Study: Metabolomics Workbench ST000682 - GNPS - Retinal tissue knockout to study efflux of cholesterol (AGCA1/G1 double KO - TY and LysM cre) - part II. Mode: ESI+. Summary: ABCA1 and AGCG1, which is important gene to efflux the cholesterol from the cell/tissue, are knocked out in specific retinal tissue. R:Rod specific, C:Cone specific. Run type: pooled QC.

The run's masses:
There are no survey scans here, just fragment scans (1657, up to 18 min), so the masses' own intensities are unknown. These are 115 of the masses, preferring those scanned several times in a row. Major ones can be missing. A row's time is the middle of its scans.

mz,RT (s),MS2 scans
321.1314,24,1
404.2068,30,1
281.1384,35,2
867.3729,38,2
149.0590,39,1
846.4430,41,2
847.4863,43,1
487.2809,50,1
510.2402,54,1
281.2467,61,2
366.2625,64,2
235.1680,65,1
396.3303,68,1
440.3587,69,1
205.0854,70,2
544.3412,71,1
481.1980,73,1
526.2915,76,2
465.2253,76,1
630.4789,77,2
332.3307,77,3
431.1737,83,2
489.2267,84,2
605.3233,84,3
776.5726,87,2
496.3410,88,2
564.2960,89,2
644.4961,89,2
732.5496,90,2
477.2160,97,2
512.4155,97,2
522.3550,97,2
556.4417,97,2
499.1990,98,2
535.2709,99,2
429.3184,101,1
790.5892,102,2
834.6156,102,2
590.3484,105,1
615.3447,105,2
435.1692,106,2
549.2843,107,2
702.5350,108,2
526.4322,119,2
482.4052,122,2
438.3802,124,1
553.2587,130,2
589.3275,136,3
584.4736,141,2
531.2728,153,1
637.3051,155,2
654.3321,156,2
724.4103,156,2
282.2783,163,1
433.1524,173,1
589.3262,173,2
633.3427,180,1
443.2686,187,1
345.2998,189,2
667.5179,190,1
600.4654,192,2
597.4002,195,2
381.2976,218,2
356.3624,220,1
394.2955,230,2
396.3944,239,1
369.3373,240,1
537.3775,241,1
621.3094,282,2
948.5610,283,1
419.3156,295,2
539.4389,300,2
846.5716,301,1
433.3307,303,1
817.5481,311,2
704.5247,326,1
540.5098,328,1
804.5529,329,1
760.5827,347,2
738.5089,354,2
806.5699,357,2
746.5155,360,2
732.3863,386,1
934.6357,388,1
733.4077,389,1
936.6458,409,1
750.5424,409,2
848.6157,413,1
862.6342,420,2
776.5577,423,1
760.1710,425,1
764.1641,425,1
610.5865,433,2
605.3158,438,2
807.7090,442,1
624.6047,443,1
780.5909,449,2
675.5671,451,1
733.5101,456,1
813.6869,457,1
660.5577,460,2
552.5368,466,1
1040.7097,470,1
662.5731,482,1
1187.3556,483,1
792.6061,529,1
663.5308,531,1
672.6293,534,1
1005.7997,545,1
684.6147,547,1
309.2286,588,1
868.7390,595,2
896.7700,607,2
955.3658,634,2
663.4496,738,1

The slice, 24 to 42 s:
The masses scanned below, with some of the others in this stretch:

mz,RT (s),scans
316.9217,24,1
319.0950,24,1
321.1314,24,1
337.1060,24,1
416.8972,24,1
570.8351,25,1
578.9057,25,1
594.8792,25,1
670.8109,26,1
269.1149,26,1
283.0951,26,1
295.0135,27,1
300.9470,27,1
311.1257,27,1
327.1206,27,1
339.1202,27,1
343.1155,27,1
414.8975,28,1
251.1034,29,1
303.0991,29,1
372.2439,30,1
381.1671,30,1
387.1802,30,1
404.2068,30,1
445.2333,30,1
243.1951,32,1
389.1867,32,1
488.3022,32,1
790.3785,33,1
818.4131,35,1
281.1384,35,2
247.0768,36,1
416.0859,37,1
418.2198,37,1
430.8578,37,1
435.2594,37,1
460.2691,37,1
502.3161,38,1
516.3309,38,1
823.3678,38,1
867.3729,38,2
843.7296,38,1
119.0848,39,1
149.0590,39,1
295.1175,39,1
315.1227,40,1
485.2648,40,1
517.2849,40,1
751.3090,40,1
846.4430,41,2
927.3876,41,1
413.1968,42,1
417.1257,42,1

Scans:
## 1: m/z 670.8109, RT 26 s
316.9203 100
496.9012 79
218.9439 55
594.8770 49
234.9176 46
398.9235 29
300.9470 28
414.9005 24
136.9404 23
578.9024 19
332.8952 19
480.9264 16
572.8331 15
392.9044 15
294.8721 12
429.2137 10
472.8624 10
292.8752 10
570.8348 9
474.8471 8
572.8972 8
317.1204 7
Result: Reads as inorganic or metal-containing ion. Confidence 0.80.

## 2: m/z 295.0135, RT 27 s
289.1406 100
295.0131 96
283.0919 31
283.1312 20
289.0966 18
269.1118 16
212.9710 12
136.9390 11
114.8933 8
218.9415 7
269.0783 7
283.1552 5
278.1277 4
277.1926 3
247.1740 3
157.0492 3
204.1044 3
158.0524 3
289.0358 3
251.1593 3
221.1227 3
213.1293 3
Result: Reads as inorganic or metal-containing ion. This scan alone may not settle the call. Confidence 0.77.

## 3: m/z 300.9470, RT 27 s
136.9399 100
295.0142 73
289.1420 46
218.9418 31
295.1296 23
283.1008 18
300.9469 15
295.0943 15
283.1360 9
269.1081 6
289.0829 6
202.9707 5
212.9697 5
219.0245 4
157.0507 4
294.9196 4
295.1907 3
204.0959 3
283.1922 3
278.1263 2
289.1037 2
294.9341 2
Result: Reads as inorganic or metal-containing ion. Confidence 0.80.

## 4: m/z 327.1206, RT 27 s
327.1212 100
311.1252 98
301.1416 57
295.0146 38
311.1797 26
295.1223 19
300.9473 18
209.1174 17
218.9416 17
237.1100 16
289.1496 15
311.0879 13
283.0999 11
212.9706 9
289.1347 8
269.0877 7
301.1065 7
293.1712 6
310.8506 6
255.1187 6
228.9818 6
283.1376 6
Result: Best ion formula, uncertain: C17H20NaO5+.

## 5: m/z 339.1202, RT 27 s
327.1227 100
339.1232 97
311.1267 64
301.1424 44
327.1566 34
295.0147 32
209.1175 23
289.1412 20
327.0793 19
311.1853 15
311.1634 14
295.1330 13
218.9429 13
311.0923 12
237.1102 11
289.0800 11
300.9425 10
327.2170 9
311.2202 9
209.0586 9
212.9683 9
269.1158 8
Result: Best ion formula, uncertain: C18H20NaO5+.

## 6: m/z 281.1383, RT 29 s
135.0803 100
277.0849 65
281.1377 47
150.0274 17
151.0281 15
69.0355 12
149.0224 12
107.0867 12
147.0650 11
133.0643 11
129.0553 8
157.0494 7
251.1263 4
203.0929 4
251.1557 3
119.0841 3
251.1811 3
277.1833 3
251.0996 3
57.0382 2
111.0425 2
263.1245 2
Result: Ion C15H21O5+, likely [M+H]+ of C15H20O5; structure open. Confidence 0.92. Class: Benzene and substituted derivatives. This scan alone may not settle the call.
Structure candidates for C15H20O5 [M+H]+, most likely first: CCCCOC(=O)c1ccccc1C(=O)OCCCO (in silico) 0.10; 1-O-butyl 2-O-(2-methoxyethyl) benzene-1,2-dicarboxylate, CCCCOC(=O)c1ccccc1C(=O)OCCOC 0.07; CCCCOC(=O)c1ccccc1C(=O)OCC(C)O (in silico) 0.04; other 0.79
Peaks: 281.1377 C15H21O5+ precursor; 157.0494 C7H9O4+; 147.0650 C6H11O4+; 135.0803 C9H11O+; 133.0643 C9H9O+; 129.0553 C6H9O3+; 107.0867 C8H11+

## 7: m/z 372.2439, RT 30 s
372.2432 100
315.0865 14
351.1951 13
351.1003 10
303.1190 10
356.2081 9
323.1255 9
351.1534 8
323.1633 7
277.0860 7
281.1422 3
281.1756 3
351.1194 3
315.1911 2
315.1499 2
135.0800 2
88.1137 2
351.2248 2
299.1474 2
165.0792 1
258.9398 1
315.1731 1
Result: Best ion formula, uncertain: C25H30N3+.

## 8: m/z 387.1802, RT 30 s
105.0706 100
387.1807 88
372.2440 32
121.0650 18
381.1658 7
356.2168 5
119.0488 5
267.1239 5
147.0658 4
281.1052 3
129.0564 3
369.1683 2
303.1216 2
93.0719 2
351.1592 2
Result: [M+H]+ of C22H26O6; best candidate, uncertain: Cc1ccc(C2OC3COC(c4ccc(C)cc4)OC3C(C(O)CO)O2)cc1. Confidence 0.61.
Structure candidates for C22H26O6 [M+H]+, most likely first: Cc1ccc(C2OC3COC(c4ccc(C)cc4)OC3C(C(O)CO)O2)cc1 0.61; Cc1ccccc1C1OC2COC(c3ccccc3C)OC2C(C(O)CO)O1 0.03; other 0.36
Peaks: 387.1807 C22H27O6+ precursor; 267.1239 C14H19O5+; 147.0658 C6H11O4+; 121.0650 C8H9O+; 119.0488 C8H7O+; 105.0706 C8H9+

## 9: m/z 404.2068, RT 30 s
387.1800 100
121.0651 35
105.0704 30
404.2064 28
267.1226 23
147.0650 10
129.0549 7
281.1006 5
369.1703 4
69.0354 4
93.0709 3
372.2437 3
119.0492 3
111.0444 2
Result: Appears at about the same time as scan 8, and together they fit one molecule, C22H26O6, as [M+H]+ there and [M+NH4]+ here. That would make the ion C22H30NO6+.
Structure candidates for C22H26O6 [M+NH4]+, most likely first: Cc1ccc(C2OC3COC(c4ccc(C)cc4)OC3C(C(O)CO)O2)cc1 0.47; Cc1cccc(C2OC3COC(c4cccc(C)c4)OC3C(C(O)CO)O2)c1 0.06; Cc1ccccc1C1OC2COC(c3ccccc3C)OC2C(C(O)CO)O1 0.05; Cc1ccc(C2OCC(C3OC(c4ccc(C)cc4)OC3C(O)CO)O2)cc1 0.04; other 0.38
Peaks: 404.2064 C22H30NO6+ precursor; 387.1800 C22H27O6+; 369.1703 C22H25O5+; 281.1006 C14H17O6+; 267.1226 C14H19O5+; 147.0650 C6H11O4+; 129.0549 C6H9O3+; 121.0651 C8H9O+; 105.0704 C8H9+

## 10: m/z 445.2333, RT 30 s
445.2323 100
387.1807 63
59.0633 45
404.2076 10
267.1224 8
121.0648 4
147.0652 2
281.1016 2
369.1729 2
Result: Composition C24H33N2O6+; not identified further. Another ion of the same compound would help confirm this. Confidence 0.96.
Peaks: 445.2323 C24H33N2O6+ precursor; 404.2076 C22H30NO6+; 387.1807 C22H27O6+; 267.1224 C14H19O5+; 121.0648 C8H9O+

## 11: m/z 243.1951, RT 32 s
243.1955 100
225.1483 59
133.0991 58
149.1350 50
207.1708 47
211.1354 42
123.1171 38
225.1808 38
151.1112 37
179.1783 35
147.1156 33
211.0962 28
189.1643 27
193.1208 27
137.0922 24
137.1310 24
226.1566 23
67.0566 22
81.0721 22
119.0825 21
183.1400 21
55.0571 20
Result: Best ion formula, uncertain: C14H27O3+.

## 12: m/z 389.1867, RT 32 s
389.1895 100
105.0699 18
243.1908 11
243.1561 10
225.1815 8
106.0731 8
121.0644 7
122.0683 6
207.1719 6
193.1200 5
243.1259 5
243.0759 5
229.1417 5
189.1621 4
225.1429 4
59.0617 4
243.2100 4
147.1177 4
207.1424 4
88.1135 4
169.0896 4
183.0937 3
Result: Low-mass fragments fit 147.1177 C11H15+, 105.0699 C8H9+.

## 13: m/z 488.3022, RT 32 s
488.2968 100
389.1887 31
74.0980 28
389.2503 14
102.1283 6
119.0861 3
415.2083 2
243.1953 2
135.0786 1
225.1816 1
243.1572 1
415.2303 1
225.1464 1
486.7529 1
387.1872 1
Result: Low-mass fragments fit 119.0861 C9H11+, 102.1283 C6H16N+.

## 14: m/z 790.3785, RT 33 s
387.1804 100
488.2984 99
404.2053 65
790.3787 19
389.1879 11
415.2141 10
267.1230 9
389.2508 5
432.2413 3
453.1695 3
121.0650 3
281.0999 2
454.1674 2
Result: Comes out with scan 8, and the two masses fit one molecule, C22H26O6, as [M+H]+ there and [2M+NH4]+ here. That would make the ion C44H56NO12+.
Peaks: 790.3787 C44H56NO12+ precursor; 415.2141 C24H31O6+; 389.2508 C27H33O2+; 387.1804 C22H27O6+; 267.1230 C14H19O5+

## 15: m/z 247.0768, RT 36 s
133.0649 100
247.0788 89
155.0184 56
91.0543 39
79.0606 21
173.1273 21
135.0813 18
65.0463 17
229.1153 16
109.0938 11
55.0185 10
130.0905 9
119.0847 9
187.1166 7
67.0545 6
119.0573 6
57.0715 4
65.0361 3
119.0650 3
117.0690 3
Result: Low-mass fragments fit 91.0543 C7H7+, 67.0545 C5H7+, 55.0185 C3H3O+.

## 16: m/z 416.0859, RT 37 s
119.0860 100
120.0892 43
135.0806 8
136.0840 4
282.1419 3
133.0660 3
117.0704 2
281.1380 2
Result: Formula candidates: C15H19N3O9P+ 0.14. Low-mass fragments fit 119.0860 C9H11+.

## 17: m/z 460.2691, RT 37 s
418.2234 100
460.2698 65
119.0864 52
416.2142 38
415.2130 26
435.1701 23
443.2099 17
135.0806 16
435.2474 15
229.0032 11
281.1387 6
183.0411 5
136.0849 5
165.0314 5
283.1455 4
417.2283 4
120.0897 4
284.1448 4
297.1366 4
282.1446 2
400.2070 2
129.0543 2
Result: Mass differences fit C3H6 to 418.2234, C2H7N to 415.2130. Low-mass fragments fit 119.0864 C9H11+.

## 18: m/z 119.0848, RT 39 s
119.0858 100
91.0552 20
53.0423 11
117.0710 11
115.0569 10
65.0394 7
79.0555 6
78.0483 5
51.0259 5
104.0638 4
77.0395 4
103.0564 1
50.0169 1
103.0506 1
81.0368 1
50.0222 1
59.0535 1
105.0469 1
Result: Best ion formula, uncertain: C9H11+. May be an in-source fragment.

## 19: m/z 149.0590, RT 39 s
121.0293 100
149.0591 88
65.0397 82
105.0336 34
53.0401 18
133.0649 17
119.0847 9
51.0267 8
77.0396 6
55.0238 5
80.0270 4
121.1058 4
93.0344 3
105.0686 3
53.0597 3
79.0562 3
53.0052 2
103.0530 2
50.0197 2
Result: Formula candidates: C9H9O2+ 0.75. Assuming C9H9O2+: peaks explained: 121.0293 C7H5O2+, 105.0336 C7H5O+, 77.0396 C6H5+, 65.0397 C5H5+.

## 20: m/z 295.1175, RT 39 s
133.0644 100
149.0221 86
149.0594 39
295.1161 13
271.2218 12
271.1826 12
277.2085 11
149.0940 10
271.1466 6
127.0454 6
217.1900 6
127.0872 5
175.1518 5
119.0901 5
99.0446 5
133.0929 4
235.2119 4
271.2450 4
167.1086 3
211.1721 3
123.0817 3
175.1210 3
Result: Best ion formula, uncertain: C15H19O6+. Confidence 0.55.
Peaks: 295.1161 C15H19O6+ precursor; 149.0594 C9H9O2+; 133.0644 C9H9O+; 99.0446 C5H7O2+

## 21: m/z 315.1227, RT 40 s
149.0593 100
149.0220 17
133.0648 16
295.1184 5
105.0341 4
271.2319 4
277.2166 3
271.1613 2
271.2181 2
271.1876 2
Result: [M+H]+ of C18H18O5; best candidate, uncertain: Diethylene glycol dibenzoate, O=C(OCCOCCOC(=O)c1ccccc1)c1ccccc1. Confidence 0.52.
Structure candidates for C18H18O5 [M+H]+, most likely first: Diethylene glycol dibenzoate, O=C(OCCOCCOC(=O)c1ccccc1)c1ccccc1 0.52; 2,2'-[Oxybis(2,1-ethanediyloxy)]dibenzaldehyde, O=Cc1ccccc1OCCOCCOc1ccccc1C=O 0.03; other 0.45
Peaks: 149.0593 C9H9O2+; 133.0648 C9H9O+; 105.0341 C7H5O+

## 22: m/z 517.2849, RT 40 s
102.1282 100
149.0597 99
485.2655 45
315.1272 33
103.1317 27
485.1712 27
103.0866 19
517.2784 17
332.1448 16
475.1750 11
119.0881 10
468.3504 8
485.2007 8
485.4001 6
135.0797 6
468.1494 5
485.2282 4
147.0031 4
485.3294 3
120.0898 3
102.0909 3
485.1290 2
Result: Low-mass fragments fit 103.0866 C4H11N2O+, 102.1282 C6H16N+.

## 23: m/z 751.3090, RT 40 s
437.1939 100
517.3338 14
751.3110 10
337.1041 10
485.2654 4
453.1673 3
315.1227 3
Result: Formula candidates: C37H52O14P+ 0.13.

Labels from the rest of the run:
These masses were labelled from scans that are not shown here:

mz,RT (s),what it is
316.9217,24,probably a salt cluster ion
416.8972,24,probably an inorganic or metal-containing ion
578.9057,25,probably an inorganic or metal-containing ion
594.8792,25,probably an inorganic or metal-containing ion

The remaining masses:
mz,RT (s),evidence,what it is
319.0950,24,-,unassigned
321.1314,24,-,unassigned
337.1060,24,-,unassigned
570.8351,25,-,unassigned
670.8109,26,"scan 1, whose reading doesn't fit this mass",unassigned
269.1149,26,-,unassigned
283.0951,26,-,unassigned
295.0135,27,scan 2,probably an inorganic or metal-containing ion
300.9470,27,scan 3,probably an inorganic or metal-containing ion
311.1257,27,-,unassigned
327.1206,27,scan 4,tentatively C17H20NaO5+
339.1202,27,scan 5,tentatively C18H20NaO5+
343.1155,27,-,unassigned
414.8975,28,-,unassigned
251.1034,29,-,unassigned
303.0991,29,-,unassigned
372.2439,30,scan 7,tentatively C25H30N3+
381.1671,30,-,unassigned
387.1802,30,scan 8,"tentatively Cc1ccc(C2OC3COC(c4ccc(C)cc4)OC3C(C(O)CO)O2)cc1, C22H26O6 [M+H]+"
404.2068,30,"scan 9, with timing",probably [M+NH4]+ of the molecule that gives 387.1802 (C22H26O6)
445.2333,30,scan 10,probably C24H33N2O6+
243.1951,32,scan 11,tentatively C14H27O3+
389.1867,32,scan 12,unassigned
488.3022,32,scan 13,unassigned
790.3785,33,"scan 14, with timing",probably [2M+NH4]+ of the molecule that gives 387.1802 (C22H26O6)
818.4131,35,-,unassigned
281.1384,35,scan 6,probably C15H20O5 [M+H]+
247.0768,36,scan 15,unassigned
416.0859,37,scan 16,unassigned
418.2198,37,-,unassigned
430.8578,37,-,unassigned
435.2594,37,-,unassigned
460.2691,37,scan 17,unassigned
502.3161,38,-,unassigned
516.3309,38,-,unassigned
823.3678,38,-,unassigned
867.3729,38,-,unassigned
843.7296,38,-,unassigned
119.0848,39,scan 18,tentatively C9H11+
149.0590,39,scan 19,unassigned
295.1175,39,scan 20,tentatively C15H19O6+
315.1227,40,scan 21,"tentatively Diethylene glycol dibenzoate, C18H18O5 [M+H]+, usually a lab contaminant"
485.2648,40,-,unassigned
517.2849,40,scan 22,unassigned
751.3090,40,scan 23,unassigned
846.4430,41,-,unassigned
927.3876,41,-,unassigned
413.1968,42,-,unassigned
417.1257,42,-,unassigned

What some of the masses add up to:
- At 30 s, 3 masses probably come from one molecule, tentatively Cc1ccc(C2OC3COC(c4ccc(C)cc4)OC3C(C(O)CO)O2)cc1 (C22H26O6): 387.1802 [M+H]+, 404.2068 [M+NH4]+ and 790.3785 [2M+NH4]+.